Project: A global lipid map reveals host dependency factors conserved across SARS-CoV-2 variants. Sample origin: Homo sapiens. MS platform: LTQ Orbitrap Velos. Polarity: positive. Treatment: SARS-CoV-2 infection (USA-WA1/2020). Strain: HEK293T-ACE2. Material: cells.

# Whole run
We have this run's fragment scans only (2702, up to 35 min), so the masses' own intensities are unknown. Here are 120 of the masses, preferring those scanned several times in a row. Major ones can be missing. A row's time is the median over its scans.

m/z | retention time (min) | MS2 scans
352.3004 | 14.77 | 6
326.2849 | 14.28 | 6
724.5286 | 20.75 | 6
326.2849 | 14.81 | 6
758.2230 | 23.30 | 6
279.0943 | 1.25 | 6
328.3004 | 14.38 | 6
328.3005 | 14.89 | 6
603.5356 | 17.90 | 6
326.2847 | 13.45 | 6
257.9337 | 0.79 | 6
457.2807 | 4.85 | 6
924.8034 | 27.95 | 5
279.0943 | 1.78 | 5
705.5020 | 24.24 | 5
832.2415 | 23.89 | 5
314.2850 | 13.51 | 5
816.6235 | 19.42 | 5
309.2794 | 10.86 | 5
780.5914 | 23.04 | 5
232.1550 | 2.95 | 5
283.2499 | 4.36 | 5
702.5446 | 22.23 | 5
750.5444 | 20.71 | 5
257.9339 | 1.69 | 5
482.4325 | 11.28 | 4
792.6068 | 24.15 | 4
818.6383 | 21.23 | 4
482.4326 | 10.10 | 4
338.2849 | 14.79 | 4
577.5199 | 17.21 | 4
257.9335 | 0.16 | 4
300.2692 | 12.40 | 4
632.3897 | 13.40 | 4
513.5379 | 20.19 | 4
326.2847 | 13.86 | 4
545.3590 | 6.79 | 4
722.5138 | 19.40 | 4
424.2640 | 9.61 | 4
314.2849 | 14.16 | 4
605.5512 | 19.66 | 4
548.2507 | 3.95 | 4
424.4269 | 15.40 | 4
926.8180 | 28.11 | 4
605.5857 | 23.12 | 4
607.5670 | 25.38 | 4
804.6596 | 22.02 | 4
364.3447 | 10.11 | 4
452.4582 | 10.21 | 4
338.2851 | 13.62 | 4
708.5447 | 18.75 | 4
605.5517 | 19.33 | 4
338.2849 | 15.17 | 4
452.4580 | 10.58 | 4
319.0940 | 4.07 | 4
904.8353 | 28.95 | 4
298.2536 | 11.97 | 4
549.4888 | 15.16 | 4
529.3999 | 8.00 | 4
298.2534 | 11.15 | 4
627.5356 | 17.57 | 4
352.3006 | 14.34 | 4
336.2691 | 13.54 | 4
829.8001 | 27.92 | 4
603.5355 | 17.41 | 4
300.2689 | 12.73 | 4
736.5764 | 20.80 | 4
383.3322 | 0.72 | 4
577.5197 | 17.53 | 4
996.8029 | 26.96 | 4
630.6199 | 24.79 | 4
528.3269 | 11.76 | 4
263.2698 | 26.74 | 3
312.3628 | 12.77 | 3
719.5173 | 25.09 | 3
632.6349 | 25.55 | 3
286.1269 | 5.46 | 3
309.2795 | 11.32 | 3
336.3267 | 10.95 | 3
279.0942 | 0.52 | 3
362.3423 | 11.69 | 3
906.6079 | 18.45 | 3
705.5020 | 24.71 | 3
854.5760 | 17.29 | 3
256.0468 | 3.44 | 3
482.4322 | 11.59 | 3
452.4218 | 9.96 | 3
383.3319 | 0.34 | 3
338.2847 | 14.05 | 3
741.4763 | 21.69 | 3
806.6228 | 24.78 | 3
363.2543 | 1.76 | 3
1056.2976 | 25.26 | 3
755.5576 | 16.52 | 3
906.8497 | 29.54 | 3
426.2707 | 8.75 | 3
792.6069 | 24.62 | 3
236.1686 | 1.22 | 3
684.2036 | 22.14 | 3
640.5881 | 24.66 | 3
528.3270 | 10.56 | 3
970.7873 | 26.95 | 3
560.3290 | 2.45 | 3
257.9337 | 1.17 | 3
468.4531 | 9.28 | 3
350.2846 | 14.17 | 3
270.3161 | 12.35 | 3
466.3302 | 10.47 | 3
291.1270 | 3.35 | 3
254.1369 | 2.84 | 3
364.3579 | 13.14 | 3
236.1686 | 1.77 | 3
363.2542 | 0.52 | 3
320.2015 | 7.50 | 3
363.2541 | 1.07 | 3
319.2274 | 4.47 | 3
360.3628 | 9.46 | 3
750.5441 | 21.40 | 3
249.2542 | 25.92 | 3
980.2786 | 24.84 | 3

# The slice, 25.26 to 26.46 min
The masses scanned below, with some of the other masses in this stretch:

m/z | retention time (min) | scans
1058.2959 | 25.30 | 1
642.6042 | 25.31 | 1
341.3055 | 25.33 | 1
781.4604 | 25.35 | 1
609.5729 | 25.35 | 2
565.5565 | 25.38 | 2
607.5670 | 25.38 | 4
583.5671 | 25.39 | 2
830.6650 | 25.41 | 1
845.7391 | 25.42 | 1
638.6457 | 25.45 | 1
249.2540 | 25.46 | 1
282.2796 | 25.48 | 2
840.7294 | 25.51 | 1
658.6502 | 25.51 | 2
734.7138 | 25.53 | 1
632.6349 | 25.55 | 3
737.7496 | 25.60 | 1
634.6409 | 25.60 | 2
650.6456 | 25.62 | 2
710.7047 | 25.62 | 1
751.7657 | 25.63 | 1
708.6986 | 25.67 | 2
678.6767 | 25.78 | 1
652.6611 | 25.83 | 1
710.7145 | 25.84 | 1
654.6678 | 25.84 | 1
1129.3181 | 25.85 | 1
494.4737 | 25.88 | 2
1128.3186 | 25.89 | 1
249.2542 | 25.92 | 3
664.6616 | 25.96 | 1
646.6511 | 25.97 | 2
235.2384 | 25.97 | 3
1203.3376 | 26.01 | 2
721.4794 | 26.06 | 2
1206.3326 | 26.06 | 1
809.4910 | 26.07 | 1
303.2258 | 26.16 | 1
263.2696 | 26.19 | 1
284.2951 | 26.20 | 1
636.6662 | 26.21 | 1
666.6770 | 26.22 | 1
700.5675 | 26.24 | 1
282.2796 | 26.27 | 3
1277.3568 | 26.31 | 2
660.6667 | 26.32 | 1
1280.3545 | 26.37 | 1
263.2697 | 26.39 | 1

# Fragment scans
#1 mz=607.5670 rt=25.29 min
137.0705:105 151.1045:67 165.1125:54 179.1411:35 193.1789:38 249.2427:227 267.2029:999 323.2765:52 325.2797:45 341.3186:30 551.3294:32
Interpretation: The ion is C39H75O4+. This scan alone may not settle the call. Some main peaks are unassigned, so the spectrum may be mixed.

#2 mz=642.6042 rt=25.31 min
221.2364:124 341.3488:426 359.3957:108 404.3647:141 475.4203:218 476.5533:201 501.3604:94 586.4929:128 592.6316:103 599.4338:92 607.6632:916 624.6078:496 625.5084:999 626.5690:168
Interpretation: The ion is C39H80NO5+. This scan alone may not settle the call. Some main peaks are unassigned, so the spectrum may be mixed.

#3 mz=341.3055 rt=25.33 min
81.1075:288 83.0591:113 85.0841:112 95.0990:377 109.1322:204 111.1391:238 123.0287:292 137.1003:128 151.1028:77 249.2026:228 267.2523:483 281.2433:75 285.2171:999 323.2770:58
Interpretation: Best ion formula, uncertain: C21H41O3+. This scan alone may not settle the call. Some main peaks are unassigned, so the spectrum may be mixed.

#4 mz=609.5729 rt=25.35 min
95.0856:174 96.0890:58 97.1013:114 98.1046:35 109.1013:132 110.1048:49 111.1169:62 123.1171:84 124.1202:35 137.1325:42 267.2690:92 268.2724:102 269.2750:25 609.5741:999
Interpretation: Small ions: 137.1325 C10H17+, 123.1171 C9H15+, 111.1169 C8H15+, 109.1013 C8H13+, 97.1013 C7H13+, 95.0856 C7H11+. Tentative formulas, best first: C41H73N2O+, score 0.42.

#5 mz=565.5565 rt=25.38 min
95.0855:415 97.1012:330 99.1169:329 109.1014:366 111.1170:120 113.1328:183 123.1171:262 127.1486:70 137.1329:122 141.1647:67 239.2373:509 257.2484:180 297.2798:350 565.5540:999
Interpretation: Best ion formula, uncertain: C37H73O3+. Another ion of the same compound would help confirm this. (p = 0.63).
Peak assignments: 95.0855: C7H11+; 97.1012: C7H13+; 99.1169: C7H15+; 109.1014: C8H13+; 111.1170: C8H15+; 113.1328: C8H17+; 123.1171: C9H15+; 127.1486: C9H19+; 137.1329: C10H17+; 141.1647: C10H21+; 239.2373: C16H31O+; 257.2484: C16H33O2+; 297.2798: C19H37O2+; 565.5540: C37H73O3+ (precursor)

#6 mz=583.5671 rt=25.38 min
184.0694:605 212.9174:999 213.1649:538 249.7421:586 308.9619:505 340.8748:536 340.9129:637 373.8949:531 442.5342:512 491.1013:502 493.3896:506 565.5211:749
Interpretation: Likely inorganic or metal-containing ion. (p = 0.65)

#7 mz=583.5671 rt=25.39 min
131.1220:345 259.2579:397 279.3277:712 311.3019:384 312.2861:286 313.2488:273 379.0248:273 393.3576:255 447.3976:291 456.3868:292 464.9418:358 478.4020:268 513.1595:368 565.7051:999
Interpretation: Best ion formula, uncertain: C37H75O4+. This scan alone may not settle the call.

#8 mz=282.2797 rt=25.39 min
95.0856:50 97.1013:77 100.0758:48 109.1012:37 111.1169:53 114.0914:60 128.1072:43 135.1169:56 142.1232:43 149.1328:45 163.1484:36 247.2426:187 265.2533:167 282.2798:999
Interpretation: A weak lead: FA 18:1 amide, C18H35NO, [M+H]+. (p = 0.61).
Peak assignments: 95.0856: C7H11+; 97.1013: C7H13+; 100.0758: C5H10NO+; 109.1012: C8H13+; 111.1169: C8H15+; 114.0914: C6H12NO+; 128.1072: C7H14NO+; 135.1169: C10H15+; 142.1232: C8H16NO+; 149.1328: C11H17+; 247.2426: C18H31+; 265.2533: C18H33O+; 282.2798: C18H36NO+ (precursor)

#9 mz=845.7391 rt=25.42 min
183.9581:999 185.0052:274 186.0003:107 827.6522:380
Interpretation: Best ion formula, uncertain: C49H100N2O6P+. The selected precursor is its M+2 isotope peak.

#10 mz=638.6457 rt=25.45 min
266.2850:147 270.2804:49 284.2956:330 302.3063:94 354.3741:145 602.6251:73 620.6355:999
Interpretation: Probably Cer 41:0;O2, C41H83NO3, as [M+H]+. (p = 0.82).
Peak assignments: 266.2850: C18H36N+; 270.2804: C17H36NO+; 284.2956: C18H38NO+; 302.3063: C18H40NO2+; 354.3741: C23H48NO+; 602.6251: C41H80NO+; 620.6355: C41H82NO2+

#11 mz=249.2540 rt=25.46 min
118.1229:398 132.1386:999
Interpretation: Small ions: 132.1386 C7H18NO+, 118.1229 C6H16NO+.

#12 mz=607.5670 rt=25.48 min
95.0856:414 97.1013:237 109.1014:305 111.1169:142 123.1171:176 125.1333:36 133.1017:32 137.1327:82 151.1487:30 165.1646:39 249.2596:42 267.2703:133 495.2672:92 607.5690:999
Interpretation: The ion is C39H75O4+. (p = 1.00). Class: Glycerolipids.
Peak assignments: 95.0856: C7H11+; 97.1013: C7H13+; 109.1014: C8H13+; 111.1169: C8H15+; 123.1171: C9H15+; 125.1333: C9H17+; 133.1017: C10H13+; 137.1327: C10H17+; 151.1487: C11H19+; 165.1646: C12H21+; 607.5690: C39H75O4+ (precursor)

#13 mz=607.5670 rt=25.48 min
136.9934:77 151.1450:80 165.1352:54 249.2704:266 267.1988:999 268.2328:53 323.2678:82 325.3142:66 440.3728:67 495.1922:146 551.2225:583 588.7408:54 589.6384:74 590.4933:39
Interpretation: The ion is C39H75O4+. This scan alone may not settle the call.

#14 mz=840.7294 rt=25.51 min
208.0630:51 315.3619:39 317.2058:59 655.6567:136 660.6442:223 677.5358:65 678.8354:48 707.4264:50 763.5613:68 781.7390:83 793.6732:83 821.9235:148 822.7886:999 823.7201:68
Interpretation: Best ion formula, uncertain: C50H98NO8+. Some main peaks are unassigned, so the spectrum may be mixed.

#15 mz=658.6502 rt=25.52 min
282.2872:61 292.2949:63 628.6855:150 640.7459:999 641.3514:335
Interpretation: The ion is C44H84NO2+. This scan alone may not settle the call. Some main peaks are unassigned, so the spectrum may be mixed.

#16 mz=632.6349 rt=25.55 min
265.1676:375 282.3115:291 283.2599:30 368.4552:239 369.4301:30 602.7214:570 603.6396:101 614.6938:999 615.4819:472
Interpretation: Best ion formula, uncertain: C42H82NO2+. This scan alone may not settle the call. Some main peaks are unassigned, so the spectrum may be mixed.

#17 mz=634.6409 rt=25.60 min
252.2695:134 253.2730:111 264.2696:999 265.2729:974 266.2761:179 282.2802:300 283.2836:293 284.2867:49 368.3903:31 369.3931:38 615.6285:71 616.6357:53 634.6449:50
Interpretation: Best ion formula, uncertain: C42H82NO2+. The selected precursor is its M+2 isotope peak.

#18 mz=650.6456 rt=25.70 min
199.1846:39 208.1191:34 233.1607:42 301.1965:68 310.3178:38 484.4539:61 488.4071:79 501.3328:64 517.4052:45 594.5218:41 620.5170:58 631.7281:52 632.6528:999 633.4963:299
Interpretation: Best ion formula, uncertain: C42H84NO3+. Some main peaks are unassigned, so the spectrum may be mixed.

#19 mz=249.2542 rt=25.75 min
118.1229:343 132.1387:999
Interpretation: Small ions: 132.1387 C7H18NO+, 118.1229 C6H16NO+.

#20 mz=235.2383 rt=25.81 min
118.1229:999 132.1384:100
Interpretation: Best ion formula, uncertain: C12H31N2O2+. (p = 0.70).
Peak assignments: 118.1229: C6H16NO+; 132.1384: C7H18NO+

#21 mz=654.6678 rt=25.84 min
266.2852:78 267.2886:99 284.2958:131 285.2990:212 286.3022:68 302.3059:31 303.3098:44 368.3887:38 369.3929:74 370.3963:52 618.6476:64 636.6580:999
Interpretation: The ion is C42H86NO3+. The selected precursor is its M+2 isotope peak.

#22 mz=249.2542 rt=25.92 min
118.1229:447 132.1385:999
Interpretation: Small ions: 132.1385 C7H18NO+, 118.1229 C6H16NO+.

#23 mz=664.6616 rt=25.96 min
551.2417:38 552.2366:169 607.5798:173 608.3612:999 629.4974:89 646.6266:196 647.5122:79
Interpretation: The ion is C43H86NO3+. This scan alone may not settle the call. Some main peaks are unassigned, so the spectrum may be mixed.

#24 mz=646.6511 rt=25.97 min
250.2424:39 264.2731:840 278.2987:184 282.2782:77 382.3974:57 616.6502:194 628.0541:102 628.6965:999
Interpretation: The ion is C43H84NO2+. This scan alone may not settle the call. Some main peaks are unassigned, so the spectrum may be mixed.

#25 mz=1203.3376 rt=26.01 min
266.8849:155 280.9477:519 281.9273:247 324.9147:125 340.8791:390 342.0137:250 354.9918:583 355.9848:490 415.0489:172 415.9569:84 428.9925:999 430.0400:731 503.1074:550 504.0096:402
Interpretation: Likely siloxane background ion. This scan alone may not settle the call. (p = 0.93)

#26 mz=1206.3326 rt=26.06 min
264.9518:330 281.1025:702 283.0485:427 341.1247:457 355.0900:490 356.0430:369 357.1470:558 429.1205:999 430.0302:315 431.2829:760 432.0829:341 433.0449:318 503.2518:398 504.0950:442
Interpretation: Likely siloxane background ion. This scan alone may not settle the call. (p = 0.93)

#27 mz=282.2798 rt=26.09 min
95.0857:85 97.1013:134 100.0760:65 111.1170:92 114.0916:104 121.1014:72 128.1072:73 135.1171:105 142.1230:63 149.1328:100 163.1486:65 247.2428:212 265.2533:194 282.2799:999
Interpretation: Lipid FA 18:1 amide (C18H35NO, [M+H]+), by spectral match. Compound class: fatty acid amide.
Peak assignments: 95.0857: C7H11+; 97.1013: C7H13+; 100.0760: C5H10NO+; 111.1170: C8H15+; 114.0916: C6H12NO+; 121.1014: C9H13+; 128.1072: C7H14NO+; 135.1171: C10H15+; 142.1230: C8H16NO+; 149.1328: C11H17+; 247.2428: C18H31+; 265.2533: C18H33O+; 282.2799: C18H36NO+ (precursor)

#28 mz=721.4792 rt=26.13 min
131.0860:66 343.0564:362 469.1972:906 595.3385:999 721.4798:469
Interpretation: Small ions: 131.0860 C10H11+. Tentative formulas, best first: C43H65N2O7+, score 0.13.

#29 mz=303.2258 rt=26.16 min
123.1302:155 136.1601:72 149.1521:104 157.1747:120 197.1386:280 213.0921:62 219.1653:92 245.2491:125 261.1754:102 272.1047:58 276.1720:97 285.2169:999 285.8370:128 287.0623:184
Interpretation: Best ion formula, uncertain: C13H32N2NaO4+. Another ion of the same compound would help confirm this.

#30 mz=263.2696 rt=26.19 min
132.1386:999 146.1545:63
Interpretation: Best ion formula, uncertain: C14H35N2O2+. (p = 0.54).
Peak assignments: 132.1386: C7H18NO+; 146.1545: C8H20NO+

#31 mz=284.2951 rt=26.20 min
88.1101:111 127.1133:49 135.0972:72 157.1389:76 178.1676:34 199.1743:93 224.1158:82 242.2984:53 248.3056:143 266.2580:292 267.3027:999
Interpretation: Best ion formula, uncertain: C18H38NO+. Some main peaks are unassigned, so the spectrum may be mixed.

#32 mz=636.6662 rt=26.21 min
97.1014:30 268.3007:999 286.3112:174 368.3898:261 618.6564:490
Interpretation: Tentatively N-[(2S,3R)-3-hydroxyoctadecan-2-yl]tetracosanamide, CCCCCCCCCCCCCCCCCCCCCCCC(=O)NC(C)C(O)CCCCCCCCCCCCCCC or a related isomer (C42H85NO2, [M+H]+). (p = 0.53).
Peak assignments: 268.3007: C18H38N+; 286.3112: C18H40NO+; 368.3898: C24H50NO+; 618.6564: C42H84NO+

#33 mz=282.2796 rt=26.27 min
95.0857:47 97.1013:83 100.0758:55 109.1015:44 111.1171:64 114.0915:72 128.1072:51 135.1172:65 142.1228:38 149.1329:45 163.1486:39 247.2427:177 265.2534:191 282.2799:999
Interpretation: FA 18:1 amide, C18H35NO, [M+H]+ (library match). Belongs to fatty acid amide.
Peak assignments: 95.0857: C7H11+; 97.1013: C7H13+; 100.0758: C5H10NO+; 109.1015: C8H13+; 111.1171: C8H15+; 114.0915: C6H12NO+; 128.1072: C7H14NO+; 135.1172: C10H15+; 142.1228: C8H16NO+; 149.1329: C11H17+; 247.2427: C18H31+; 265.2534: C18H33O+; 282.2799: C18H36NO+ (precursor)

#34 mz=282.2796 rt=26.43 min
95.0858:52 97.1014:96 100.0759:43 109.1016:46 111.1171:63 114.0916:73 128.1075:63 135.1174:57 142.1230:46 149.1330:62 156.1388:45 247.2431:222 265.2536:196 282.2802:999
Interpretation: C18H35NO, seen as [M+H]+: FA 18:1 amide. Compound class: fatty acid amide.
Peak assignments: 95.0858: C7H11+; 97.1014: C7H13+; 100.0759: C5H10NO+; 109.1016: C8H13+; 111.1171: C8H15+; 114.0916: C6H12NO+; 128.1075: C7H14NO+; 135.1174: C10H15+; 142.1230: C8H16NO+; 149.1330: C11H17+; 156.1388: C9H18NO+; 247.2431: C18H31+; 265.2536: C18H33O+; 282.2802: C18H36NO+ (precursor)

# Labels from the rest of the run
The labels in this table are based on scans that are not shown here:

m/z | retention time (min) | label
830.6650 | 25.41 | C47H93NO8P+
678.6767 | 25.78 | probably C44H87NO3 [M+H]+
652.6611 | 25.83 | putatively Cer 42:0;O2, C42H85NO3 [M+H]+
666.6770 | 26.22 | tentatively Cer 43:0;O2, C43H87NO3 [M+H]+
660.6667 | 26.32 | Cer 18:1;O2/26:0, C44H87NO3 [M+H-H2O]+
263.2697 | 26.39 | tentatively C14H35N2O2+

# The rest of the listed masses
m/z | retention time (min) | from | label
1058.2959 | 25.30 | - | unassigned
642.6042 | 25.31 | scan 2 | probably C39H80NO5+ (the spectrum may be mixed)
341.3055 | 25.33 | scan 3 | tentatively C21H41O3+ (the spectrum may be mixed)
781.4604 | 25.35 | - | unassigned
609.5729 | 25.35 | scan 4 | unassigned
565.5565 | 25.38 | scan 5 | tentatively C37H73O3+
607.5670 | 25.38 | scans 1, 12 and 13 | probably C39H75O4+ (the spectrum may be mixed)
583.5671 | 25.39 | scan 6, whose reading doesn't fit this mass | unassigned
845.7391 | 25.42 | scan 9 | perhaps an isotope peak of C49H100N2O6P+
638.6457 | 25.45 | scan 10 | likely Cer 41:0;O2, C41H83NO3 [M+H]+
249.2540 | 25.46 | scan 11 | unassigned
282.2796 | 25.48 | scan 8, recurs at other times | tentatively FA 18:1 amide, C18H35NO [M+H]+, usually a lab contaminant (perhaps background, or a peak's tail)
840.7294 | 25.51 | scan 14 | tentatively C50H98NO8+ (the spectrum may be mixed)
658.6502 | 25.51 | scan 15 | probably C44H84NO2+ (the spectrum may be mixed)
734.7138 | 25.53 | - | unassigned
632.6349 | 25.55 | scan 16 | tentatively C42H82NO2+ (the spectrum may be mixed)
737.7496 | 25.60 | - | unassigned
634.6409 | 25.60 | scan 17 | perhaps an isotope peak of C42H82NO2+
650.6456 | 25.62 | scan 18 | tentatively C42H84NO3+ (the spectrum may be mixed)
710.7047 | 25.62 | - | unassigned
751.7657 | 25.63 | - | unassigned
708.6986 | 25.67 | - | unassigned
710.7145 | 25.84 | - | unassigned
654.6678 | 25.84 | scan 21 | perhaps an isotope peak of C42H86NO3+
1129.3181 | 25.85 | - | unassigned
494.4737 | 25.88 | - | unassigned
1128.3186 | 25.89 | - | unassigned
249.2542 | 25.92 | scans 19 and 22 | unassigned
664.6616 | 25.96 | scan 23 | probably C43H86NO3+ (the spectrum may be mixed)
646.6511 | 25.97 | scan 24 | probably C43H84NO2+ (the spectrum may be mixed)
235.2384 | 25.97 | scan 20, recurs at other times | tentatively C12H31N2O2+ (perhaps background, or a peak's tail)
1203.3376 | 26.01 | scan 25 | probably a siloxane background ion
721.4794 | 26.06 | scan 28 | unassigned
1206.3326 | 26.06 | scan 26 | probably a siloxane background ion
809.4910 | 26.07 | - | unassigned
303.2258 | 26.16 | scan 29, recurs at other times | tentatively C13H32N2NaO4+ (perhaps background, or a peak's tail)
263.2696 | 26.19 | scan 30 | tentatively C14H35N2O2+
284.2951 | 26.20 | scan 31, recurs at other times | tentatively C18H38NO+ (the spectrum may be mixed) (perhaps background, or a peak's tail)
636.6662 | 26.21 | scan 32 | tentatively N-[(2S,3R)-3-hydroxyoctadecan-2-yl]tetracosanamide or an isomer, C42H85NO2 [M+H]+
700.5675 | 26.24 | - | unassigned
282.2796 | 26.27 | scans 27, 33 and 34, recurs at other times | putatively FA 18:1 amide, C18H35NO [M+H]+, usually a lab contaminant (perhaps background, or a peak's tail)
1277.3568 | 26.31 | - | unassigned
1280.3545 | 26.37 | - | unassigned